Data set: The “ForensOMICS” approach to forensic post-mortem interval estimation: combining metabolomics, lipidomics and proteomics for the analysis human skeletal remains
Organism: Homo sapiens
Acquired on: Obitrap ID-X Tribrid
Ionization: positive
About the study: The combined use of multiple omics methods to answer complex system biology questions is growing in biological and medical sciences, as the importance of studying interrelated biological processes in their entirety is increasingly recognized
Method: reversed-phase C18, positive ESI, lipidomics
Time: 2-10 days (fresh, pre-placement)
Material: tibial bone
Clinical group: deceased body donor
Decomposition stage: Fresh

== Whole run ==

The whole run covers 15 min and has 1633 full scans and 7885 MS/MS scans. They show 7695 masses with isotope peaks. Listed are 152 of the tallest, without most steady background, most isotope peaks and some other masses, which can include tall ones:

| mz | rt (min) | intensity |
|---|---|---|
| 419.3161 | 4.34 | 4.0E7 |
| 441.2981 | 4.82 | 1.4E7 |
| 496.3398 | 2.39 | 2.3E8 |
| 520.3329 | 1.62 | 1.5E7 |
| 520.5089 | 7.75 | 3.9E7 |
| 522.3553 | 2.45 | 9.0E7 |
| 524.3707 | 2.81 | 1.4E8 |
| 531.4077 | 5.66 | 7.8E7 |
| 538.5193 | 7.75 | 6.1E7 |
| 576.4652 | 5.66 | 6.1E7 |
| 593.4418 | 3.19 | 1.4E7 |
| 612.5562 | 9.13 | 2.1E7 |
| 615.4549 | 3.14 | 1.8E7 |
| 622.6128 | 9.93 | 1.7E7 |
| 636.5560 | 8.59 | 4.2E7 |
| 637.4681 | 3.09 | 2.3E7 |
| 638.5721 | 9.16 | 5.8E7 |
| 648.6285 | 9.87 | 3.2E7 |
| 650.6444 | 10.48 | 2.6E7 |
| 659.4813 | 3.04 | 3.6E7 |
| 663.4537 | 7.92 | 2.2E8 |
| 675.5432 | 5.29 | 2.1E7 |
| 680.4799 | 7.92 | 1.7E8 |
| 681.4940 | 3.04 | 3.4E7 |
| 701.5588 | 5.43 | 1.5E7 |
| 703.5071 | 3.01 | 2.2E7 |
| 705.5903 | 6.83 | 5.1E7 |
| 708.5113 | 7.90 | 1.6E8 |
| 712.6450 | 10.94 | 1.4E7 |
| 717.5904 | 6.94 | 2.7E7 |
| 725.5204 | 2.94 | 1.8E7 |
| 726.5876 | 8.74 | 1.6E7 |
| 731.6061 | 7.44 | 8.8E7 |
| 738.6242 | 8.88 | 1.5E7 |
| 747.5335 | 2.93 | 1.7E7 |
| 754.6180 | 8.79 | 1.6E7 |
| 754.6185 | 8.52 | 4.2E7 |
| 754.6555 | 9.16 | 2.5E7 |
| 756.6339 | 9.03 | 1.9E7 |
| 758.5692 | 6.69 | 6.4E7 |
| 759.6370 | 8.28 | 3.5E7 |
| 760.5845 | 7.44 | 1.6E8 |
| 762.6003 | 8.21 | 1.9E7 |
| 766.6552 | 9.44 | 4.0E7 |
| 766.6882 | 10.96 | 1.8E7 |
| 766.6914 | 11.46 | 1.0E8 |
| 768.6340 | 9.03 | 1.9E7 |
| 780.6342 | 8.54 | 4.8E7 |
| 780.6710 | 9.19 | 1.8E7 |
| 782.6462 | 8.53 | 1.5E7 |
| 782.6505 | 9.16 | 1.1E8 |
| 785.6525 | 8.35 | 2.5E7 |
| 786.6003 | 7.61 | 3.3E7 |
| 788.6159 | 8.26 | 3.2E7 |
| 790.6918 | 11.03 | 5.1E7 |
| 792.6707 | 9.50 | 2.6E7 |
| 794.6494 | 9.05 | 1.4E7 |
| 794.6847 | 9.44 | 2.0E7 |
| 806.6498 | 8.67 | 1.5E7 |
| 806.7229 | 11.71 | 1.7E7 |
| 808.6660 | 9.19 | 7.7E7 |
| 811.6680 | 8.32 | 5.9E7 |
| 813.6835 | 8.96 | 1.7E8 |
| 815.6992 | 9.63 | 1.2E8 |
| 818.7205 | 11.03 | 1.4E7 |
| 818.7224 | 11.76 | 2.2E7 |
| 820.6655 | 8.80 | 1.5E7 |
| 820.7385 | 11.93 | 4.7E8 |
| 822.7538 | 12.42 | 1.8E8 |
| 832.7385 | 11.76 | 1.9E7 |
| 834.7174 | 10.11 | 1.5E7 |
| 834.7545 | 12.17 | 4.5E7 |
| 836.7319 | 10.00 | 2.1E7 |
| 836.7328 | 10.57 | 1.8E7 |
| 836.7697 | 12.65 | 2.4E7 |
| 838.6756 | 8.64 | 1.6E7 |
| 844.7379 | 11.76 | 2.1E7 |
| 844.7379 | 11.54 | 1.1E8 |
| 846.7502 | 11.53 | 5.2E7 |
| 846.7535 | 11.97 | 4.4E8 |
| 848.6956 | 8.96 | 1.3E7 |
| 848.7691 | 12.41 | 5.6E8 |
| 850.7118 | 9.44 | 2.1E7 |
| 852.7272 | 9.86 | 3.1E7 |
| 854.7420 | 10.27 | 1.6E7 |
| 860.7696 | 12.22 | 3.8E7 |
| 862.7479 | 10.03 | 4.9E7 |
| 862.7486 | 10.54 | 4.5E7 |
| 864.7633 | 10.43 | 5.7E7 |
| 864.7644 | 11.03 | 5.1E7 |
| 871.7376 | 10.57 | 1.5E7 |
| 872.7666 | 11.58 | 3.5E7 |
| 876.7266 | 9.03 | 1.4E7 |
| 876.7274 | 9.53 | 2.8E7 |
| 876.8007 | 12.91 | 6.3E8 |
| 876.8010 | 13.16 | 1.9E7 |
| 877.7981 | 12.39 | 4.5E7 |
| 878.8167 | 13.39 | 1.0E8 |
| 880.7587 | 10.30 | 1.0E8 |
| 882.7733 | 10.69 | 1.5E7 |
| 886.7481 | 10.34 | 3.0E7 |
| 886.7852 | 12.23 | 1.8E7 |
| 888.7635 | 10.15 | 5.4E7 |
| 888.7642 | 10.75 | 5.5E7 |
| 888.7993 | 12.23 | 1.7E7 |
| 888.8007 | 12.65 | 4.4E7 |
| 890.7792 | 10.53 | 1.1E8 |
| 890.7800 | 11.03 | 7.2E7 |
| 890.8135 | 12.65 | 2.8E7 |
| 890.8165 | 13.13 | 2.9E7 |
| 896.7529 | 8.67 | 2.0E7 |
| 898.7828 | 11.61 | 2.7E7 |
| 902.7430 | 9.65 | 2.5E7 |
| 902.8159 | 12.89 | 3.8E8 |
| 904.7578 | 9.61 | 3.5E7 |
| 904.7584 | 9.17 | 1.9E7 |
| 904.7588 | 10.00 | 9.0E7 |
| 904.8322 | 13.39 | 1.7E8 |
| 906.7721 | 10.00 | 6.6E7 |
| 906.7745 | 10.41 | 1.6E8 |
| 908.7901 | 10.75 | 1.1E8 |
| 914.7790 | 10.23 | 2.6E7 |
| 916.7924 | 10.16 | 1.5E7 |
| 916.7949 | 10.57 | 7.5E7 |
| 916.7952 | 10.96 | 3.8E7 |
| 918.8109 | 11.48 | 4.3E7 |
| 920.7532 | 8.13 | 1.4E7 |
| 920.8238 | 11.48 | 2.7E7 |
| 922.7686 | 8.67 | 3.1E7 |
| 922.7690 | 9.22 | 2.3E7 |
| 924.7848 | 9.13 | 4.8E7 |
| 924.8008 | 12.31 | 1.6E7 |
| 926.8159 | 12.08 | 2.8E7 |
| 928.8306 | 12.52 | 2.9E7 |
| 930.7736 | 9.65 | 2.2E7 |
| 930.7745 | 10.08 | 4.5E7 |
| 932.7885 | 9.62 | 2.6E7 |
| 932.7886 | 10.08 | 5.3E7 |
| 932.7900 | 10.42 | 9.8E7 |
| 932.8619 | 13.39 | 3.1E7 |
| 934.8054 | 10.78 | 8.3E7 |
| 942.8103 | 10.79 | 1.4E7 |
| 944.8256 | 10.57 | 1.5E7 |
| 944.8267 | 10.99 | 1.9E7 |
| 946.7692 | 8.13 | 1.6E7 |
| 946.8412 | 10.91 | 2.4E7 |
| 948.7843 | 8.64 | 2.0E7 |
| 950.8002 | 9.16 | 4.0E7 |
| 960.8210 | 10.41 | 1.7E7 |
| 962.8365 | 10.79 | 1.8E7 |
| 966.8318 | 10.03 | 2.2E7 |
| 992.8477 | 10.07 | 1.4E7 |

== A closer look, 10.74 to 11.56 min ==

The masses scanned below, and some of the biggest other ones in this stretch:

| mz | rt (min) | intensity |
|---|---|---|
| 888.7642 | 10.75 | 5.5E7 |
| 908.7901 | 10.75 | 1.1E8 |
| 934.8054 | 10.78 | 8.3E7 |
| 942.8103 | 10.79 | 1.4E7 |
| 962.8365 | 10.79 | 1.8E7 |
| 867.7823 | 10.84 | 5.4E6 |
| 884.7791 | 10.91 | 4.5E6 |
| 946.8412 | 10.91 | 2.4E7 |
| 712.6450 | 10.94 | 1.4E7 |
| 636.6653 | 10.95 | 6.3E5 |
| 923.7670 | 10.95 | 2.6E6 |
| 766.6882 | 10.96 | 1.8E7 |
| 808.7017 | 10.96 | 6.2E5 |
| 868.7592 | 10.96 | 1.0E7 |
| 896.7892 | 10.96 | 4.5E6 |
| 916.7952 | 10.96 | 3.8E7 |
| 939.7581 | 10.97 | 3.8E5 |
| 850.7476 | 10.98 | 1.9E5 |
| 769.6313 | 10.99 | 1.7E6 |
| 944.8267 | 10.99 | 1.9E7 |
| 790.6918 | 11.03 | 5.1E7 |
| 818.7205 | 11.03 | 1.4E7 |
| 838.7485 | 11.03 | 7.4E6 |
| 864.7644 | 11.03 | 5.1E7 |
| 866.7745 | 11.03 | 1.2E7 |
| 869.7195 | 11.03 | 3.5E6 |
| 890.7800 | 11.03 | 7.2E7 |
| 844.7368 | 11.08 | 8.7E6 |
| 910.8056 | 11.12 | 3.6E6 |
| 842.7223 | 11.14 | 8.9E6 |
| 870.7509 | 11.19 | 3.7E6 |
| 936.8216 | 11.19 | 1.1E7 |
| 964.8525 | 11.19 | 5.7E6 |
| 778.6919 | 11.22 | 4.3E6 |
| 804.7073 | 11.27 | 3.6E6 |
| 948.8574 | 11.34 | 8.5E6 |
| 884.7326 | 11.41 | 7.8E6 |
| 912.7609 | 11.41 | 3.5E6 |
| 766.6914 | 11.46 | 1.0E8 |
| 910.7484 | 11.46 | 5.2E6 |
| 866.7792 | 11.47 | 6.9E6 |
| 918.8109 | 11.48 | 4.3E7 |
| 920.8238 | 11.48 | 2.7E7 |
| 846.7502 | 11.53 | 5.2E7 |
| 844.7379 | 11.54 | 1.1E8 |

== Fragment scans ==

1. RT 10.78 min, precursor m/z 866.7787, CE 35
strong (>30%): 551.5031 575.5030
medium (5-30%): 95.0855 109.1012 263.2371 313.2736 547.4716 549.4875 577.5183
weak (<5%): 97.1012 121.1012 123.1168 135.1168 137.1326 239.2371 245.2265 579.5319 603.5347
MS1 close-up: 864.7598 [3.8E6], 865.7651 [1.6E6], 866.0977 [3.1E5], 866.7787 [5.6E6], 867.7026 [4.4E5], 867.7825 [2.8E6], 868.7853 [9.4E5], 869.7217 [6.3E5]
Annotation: The ion is C53H104NO7+. Likely class: Glycerolipids.
Fragment ions: 95.0855 C7H11+; 109.1012 C8H13+; 245.2265 C18H29+; 263.2371 C18H31O+; 313.2736 C19H37O3+; 549.4875 C35H65O4+; 551.5031 C35H67O4+; 577.5183 C37H69O4+; 579.5319 C37H71O4+

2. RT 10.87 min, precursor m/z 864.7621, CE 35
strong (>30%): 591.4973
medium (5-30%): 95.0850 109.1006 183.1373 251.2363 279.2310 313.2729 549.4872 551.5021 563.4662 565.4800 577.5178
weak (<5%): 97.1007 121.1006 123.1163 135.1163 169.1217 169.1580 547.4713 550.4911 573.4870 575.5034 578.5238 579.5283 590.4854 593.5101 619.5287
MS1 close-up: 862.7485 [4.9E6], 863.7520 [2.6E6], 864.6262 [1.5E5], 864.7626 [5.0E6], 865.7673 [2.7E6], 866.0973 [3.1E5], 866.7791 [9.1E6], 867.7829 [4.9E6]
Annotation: Level 3: C53H98O7 | [M+NH4]+ | TG 50:2;O or isomer. Only the total of carbons and double bonds is known.
Fragment ions: 109.1006 C8H13+; 169.1580 C11H21O+; 183.1373 C11H19O2+; 251.2363 C17H31O+; 279.2310 C18H31O2+; 547.4713 C35H63O4+; 549.4872 C35H65O4+; 551.5021 C35H67O4+; 563.4662 C35H63O5+; 591.4973 C37H67O5+

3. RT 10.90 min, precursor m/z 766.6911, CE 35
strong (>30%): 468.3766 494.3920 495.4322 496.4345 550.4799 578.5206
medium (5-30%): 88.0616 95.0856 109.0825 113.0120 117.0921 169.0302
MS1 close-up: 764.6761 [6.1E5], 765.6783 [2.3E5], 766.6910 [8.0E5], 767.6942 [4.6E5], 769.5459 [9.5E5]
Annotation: Ion formula probably C47H92NO6+.

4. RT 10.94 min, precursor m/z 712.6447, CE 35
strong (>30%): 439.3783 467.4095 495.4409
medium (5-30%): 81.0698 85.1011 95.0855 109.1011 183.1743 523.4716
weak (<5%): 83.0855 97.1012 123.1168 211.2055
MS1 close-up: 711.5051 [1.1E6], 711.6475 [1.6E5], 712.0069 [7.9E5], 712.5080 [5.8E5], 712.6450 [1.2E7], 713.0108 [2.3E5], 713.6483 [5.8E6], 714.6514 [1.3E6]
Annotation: triacylglycerol; TG 40:0; C43H82O6; [M+NH4]+.
Fragment ions: 81.0698 C6H9+; 85.1011 C6H13+; 95.0855 C7H11+; 109.1011 C8H13+; 183.1743 C12H23O+; 439.3783 C27H51O4+; 467.4095 C29H55O4+; 495.4409 C31H59O4+; 523.4716 C33H63O4+

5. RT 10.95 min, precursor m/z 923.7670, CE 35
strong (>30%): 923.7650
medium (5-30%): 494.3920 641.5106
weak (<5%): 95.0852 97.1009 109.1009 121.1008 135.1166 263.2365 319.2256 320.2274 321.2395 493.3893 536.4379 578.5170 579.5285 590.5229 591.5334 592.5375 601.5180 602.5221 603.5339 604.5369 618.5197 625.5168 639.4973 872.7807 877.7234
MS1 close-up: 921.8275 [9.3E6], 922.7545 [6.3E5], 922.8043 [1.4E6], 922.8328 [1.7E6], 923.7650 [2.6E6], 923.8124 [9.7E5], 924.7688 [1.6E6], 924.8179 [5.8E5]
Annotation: Ion formula probably C57H104NaO7+.
Fragment ions: 95.0852 C7H11+; 97.1009 C7H13+; 109.1009 C8H13+; 121.1008 C9H13+; 135.1166 C10H15+; 263.2365 C18H31O+; 319.2256 C20H31O3+; 321.2395 C18H34NaO3+; 493.3893 C30H53O5+; 591.5334 C38H71O4+; 601.5180 C39H69O4+; 603.5339 C39H71O4+; 872.7807 C56H104O6+•; 877.7234 C55H98NaO6+ (loss of C2H6O); 923.7650 precursor

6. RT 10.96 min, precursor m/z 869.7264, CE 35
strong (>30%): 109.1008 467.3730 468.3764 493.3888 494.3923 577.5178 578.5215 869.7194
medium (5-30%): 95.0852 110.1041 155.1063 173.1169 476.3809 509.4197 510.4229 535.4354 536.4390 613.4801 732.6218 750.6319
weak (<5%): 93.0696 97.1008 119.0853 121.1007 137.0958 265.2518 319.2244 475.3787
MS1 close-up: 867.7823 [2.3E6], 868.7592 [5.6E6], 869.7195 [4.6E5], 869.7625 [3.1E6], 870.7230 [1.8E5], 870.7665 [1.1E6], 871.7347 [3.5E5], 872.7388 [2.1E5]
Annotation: Appears at about the same time as scan 2, and together they fit one molecule, C53H98O7, as [M+NH4]+ there and [M+Na]+ here. Going by this scan only: Fragments with one fitting formula: 173.1169 C9H17O3+, 155.1063 C9H15O2+, 109.1008 C8H13+, 95.0852 C7H11+. Formula: undetermined. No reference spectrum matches. The spectrum may be mixed.

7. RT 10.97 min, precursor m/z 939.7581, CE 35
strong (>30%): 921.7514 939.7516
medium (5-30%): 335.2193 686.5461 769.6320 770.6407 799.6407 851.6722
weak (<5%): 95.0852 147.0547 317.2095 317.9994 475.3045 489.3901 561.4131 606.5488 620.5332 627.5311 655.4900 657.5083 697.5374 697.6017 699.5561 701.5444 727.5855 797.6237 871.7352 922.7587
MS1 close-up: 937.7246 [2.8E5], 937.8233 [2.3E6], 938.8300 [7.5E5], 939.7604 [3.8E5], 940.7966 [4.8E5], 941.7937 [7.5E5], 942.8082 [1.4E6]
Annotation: Fragments with one fitting formula: 95.0852 C7H11+. Formula: undetermined. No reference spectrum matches.

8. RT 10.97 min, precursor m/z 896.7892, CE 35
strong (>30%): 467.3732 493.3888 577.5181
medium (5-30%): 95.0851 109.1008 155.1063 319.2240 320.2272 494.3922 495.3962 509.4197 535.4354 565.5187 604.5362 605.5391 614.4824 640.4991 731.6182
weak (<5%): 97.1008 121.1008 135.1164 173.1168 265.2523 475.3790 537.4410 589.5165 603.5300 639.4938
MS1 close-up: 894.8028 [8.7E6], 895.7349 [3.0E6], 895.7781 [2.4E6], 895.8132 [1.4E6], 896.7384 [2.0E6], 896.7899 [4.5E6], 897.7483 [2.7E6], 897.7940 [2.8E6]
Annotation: Fragments with one fitting formula: 155.1063 C9H15O2+, 109.1008 C8H13+, 95.0851 C7H11+. Formula: undetermined. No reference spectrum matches.

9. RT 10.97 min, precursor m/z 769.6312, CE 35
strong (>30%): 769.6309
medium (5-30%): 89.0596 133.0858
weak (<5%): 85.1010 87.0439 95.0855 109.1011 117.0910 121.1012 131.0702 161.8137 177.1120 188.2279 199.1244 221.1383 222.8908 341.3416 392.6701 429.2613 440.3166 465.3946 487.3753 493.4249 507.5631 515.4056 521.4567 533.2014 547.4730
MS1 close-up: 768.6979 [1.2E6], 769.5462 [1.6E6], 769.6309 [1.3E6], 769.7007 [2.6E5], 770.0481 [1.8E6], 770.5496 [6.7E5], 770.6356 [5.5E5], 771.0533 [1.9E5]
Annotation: Ion formula probably C47H86NaO6+. The spectrum may be mixed.
Fragment ions: 85.1010 C6H13+; 87.0439 C4H7O2+; 95.0855 C7H11+; 109.1011 C8H13+; 117.0910 C6H13O2+; 121.1012 C9H13+; 131.0702 C6H11O3+; 341.3416 C22H45O2+; 429.2613 C24H38NaO5+; 465.3946 C29H53O4+; 493.4249 C31H57O4+; 515.4056 C31H56NaO4+; 521.4567 C33H61O4+; 547.4730 C35H63O4+; 769.6309 precursor

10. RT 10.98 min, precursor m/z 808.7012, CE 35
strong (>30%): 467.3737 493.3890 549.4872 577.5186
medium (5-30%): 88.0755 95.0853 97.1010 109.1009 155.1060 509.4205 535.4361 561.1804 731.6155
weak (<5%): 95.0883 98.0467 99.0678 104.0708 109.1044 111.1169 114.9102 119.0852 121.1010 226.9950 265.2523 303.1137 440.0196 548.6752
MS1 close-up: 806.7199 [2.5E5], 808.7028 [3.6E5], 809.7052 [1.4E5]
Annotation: Ion formula probably C49H94NO7+.
Fragment ions: 95.0853 C7H11+; 97.1010 C7H13+; 109.1009 C8H13+; 121.1010 C9H13+; 155.1060 C9H15O2+; 265.2523 C18H33O+; 467.3737 C28H51O5+; 493.3890 C30H53O5+; 509.4205 C31H57O5+; 535.4361 C33H59O5+; 549.4872 C35H65O4+; 577.5186 C37H69O4+; 731.6155 C46H83O6+

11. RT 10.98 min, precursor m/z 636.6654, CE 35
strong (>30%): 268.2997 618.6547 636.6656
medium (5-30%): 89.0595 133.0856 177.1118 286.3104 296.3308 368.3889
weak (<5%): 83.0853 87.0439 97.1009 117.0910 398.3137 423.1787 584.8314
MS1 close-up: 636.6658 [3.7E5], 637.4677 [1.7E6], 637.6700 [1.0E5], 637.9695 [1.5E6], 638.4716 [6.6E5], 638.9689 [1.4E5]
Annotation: Ion C42H86NO2+, likely [M+H]+ of C42H85NO2; structure open.
Fragment ions: 97.1009 C7H13+; 268.2997 C18H38N+; 286.3104 C18H40NO+; 296.3308 C20H42N+; 368.3889 C24H50NO+; 618.6547 C42H84NO+ (loss of H2O); 636.6656 precursor

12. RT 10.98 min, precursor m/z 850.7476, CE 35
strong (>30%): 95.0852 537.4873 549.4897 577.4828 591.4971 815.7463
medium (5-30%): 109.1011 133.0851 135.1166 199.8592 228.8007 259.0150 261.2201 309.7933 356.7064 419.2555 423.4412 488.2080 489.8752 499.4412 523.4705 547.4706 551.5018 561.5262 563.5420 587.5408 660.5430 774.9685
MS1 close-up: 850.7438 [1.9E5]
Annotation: Ion formula probably C52H100NO7+.
Fragment ions: 95.0852 C7H11+; 109.1011 C8H13+; 135.1166 C10H15+; 261.2201 C18H29O+; 523.4705 C33H63O4+; 537.4873 C34H65O4+; 547.4706 C35H63O4+; 551.5018 C35H67O4+; 577.4828 C36H65O5+; 587.5408 C39H71O3+; 591.4971 C37H67O5+

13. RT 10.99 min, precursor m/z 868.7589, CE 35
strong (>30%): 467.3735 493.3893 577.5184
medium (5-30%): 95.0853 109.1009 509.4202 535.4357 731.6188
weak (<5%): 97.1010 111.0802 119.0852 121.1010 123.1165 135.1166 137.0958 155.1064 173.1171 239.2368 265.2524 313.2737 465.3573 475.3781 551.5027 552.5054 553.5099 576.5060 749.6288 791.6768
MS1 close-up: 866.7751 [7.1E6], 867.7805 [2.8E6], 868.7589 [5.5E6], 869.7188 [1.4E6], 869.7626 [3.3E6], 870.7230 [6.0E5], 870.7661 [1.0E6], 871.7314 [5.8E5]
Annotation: Fragments with one fitting formula: 109.1009 C8H13+, 95.0853 C7H11+. Formula: undetermined. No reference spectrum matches.

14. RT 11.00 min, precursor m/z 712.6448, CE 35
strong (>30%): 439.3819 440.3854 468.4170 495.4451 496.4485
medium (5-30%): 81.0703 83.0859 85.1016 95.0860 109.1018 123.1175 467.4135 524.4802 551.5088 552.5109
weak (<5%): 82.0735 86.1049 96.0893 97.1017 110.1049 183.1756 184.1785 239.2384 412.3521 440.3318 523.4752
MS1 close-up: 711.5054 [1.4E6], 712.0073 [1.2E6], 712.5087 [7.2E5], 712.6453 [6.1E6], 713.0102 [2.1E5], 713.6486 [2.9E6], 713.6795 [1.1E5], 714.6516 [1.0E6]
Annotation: Ion C43H86NO6+, likely [M+NH4]+ of C43H82O6; structure open. Likely class: Glycerolipids. A better scan would help confirm this.
Fragment ions: 81.0703 C6H9+; 83.0859 C6H11+; 85.1016 C6H13+; 95.0860 C7H11+; 97.1017 C7H13+; 109.1018 C8H13+; 123.1175 C9H15+

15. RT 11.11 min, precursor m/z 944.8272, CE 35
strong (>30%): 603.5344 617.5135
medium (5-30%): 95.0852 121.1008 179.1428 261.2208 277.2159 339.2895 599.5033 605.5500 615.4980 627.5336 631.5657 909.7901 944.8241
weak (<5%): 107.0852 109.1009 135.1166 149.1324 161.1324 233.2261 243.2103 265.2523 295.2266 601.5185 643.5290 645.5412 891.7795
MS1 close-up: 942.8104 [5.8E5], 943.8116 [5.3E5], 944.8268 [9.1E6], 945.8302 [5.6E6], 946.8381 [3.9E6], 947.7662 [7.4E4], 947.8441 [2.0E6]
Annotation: Ion formula probably C59H110NO7+.
Fragment ions: 95.0852 C7H11+; 121.1008 C9H13+; 135.1166 C10H15+; 179.1428 C12H19O+; 233.2261 C17H29+; 261.2208 C18H29O+; 277.2159 C18H29O2+; 339.2895 C21H39O3+; 599.5033 C39H67O4+; 601.5185 C39H69O4+; 603.5344 C39H71O4+; 605.5500 C39H73O4+; 615.4980 C39H67O5+; 617.5135 C39H69O5+; 627.5336 C41H71O4+; 631.5657 C41H75O4+; 909.7901 C59H105O6+ (loss of H2O + NH3); 944.8241 precursor

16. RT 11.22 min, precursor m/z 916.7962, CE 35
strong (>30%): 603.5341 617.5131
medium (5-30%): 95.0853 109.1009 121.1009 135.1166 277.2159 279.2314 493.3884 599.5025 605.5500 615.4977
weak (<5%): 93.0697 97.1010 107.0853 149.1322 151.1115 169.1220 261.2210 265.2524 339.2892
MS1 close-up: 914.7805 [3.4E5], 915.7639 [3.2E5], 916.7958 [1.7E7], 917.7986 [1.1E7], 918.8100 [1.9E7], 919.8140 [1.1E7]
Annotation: Ion formula probably C57H106NO7+.
Fragment ions: 93.0697 C7H9+; 95.0853 C7H11+; 109.1009 C8H13+; 121.1009 C9H13+; 135.1166 C10H15+; 261.2210 C18H29O+; 277.2159 C18H29O2+; 279.2314 C18H31O2+; 339.2892 C21H39O3+; 493.3884 C30H53O5+; 599.5025 C39H67O4+; 603.5341 C39H71O4+; 605.5500 C39H73O4+; 615.4977 C39H67O5+; 617.5131 C39H69O5+

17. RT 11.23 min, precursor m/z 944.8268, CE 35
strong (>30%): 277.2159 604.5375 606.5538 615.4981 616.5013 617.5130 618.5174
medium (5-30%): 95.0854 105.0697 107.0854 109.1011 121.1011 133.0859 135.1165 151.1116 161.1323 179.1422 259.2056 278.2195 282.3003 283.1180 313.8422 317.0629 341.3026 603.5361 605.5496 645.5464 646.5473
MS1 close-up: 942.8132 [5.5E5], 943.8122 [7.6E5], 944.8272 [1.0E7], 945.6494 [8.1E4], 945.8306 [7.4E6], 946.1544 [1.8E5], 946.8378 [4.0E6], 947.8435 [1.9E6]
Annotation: Ion formula probably C59H110NO7+.

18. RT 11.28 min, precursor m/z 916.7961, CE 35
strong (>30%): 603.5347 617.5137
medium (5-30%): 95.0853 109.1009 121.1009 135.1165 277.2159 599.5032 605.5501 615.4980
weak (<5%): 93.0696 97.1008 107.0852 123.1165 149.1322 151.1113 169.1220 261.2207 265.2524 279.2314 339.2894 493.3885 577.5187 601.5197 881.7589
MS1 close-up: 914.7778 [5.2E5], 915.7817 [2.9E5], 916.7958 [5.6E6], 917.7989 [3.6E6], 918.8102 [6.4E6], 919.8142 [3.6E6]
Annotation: Ion formula probably C57H106NO7+.
Fragment ions: 93.0696 C7H9+; 95.0853 C7H11+; 107.0852 C8H11+; 109.1009 C8H13+; 121.1009 C9H13+; 135.1165 C10H15+; 277.2159 C18H29O2+; 339.2894 C21H39O3+; 493.3885 C30H53O5+; 599.5032 C39H67O4+; 603.5347 C39H71O4+; 605.5501 C39H73O4+; 615.4980 C39H67O5+; 617.5137 C39H69O5+

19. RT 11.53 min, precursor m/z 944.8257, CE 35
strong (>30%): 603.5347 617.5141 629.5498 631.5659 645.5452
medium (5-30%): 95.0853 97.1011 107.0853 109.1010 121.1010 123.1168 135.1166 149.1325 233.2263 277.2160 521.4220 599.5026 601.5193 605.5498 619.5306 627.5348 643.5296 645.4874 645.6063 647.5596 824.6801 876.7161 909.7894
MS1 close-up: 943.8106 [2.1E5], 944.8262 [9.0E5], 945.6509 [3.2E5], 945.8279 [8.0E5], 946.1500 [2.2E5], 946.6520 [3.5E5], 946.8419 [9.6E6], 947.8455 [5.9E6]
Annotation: Ion formula probably C59H110NO7+. A better scan would help confirm this.
Fragment ions: 95.0853 C7H11+; 97.1011 C7H13+; 107.0853 C8H11+; 109.1010 C8H13+; 121.1010 C9H13+; 123.1168 C9H15+; 135.1166 C10H15+; 149.1325 C11H17+; 233.2263 C17H29+; 277.2160 C18H29O2+; 599.5026 C39H67O4+; 601.5193 C39H69O4+; 603.5347 C39H71O4+; 605.5498 C39H73O4+; 617.5141 C39H69O5+; 619.5306 C39H71O5+; 627.5348 C41H71O4+; 629.5498 C41H73O4+; 631.5659 C41H75O4+; 643.5296 C41H71O5+; 645.5452 C41H73O5+; 647.5596 C41H75O5+; 909.7894 C59H105O6+ (loss of H2O + NH3)

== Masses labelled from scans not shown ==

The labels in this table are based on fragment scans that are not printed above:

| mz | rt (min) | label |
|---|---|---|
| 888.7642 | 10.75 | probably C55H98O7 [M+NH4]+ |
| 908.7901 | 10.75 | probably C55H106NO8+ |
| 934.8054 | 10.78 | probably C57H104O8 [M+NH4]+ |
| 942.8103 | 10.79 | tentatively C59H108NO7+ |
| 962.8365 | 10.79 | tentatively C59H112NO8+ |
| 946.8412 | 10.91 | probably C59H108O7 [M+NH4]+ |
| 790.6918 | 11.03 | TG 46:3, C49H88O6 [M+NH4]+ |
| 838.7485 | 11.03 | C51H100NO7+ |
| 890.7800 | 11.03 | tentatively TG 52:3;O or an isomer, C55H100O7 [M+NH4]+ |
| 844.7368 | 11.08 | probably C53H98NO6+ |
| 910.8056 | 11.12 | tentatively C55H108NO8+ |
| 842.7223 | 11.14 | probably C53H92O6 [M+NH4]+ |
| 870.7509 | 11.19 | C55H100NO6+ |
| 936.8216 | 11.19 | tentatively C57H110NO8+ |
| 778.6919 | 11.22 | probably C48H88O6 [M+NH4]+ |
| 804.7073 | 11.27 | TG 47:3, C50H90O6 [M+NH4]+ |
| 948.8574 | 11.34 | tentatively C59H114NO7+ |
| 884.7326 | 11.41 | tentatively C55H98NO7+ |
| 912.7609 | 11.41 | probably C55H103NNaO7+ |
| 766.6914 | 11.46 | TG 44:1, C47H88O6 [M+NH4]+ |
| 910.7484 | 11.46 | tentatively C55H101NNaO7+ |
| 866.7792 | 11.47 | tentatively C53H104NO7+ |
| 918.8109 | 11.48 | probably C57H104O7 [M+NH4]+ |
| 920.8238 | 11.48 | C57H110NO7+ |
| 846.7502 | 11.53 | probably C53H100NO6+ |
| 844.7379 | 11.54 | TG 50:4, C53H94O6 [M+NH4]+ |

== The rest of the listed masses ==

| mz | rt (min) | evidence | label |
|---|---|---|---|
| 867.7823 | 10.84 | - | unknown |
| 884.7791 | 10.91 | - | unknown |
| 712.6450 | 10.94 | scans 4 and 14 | TG 40:0, C43H82O6 [M+NH4]+ |
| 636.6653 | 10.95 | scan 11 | probably C42H85NO2 [M+H]+ |
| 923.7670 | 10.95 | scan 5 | tentatively C57H104NaO7+ |
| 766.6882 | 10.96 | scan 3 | tentatively C47H92NO6+ |
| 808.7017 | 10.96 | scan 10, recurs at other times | tentatively C49H94NO7+ (perhaps background, or a peak's tail) |
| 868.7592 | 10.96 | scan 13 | unknown |
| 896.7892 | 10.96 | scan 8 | unknown |
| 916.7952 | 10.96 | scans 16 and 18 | tentatively C57H106NO7+ |
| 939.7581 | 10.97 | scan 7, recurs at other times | unknown (perhaps background, or a peak's tail) |
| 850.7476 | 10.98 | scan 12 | tentatively C52H100NO7+ |
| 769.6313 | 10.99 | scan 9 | tentatively C47H86NaO6+ (the spectrum may be mixed) |
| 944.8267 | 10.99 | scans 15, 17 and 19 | tentatively C59H110NO7+ |
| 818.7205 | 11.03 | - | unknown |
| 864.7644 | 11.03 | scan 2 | tentatively TG 50:2;O or an isomer, C53H98O7 [M+NH4]+ |
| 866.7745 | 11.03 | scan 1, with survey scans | probably an isotope peak of 864.7644, and not the ion that its scan alone suggests |
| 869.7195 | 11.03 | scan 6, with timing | probably [M+Na]+ of the molecule that gives 864.7644 (tentatively TG 50:2;O or an isomer) |
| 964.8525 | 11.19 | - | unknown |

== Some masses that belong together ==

- At 11.03 min, 2 masses probably come from one molecule, tentatively TG 50:2;O or an isomer (C53H98O7): 864.7644 [M+NH4]+ and 869.7195 [M+Na]+.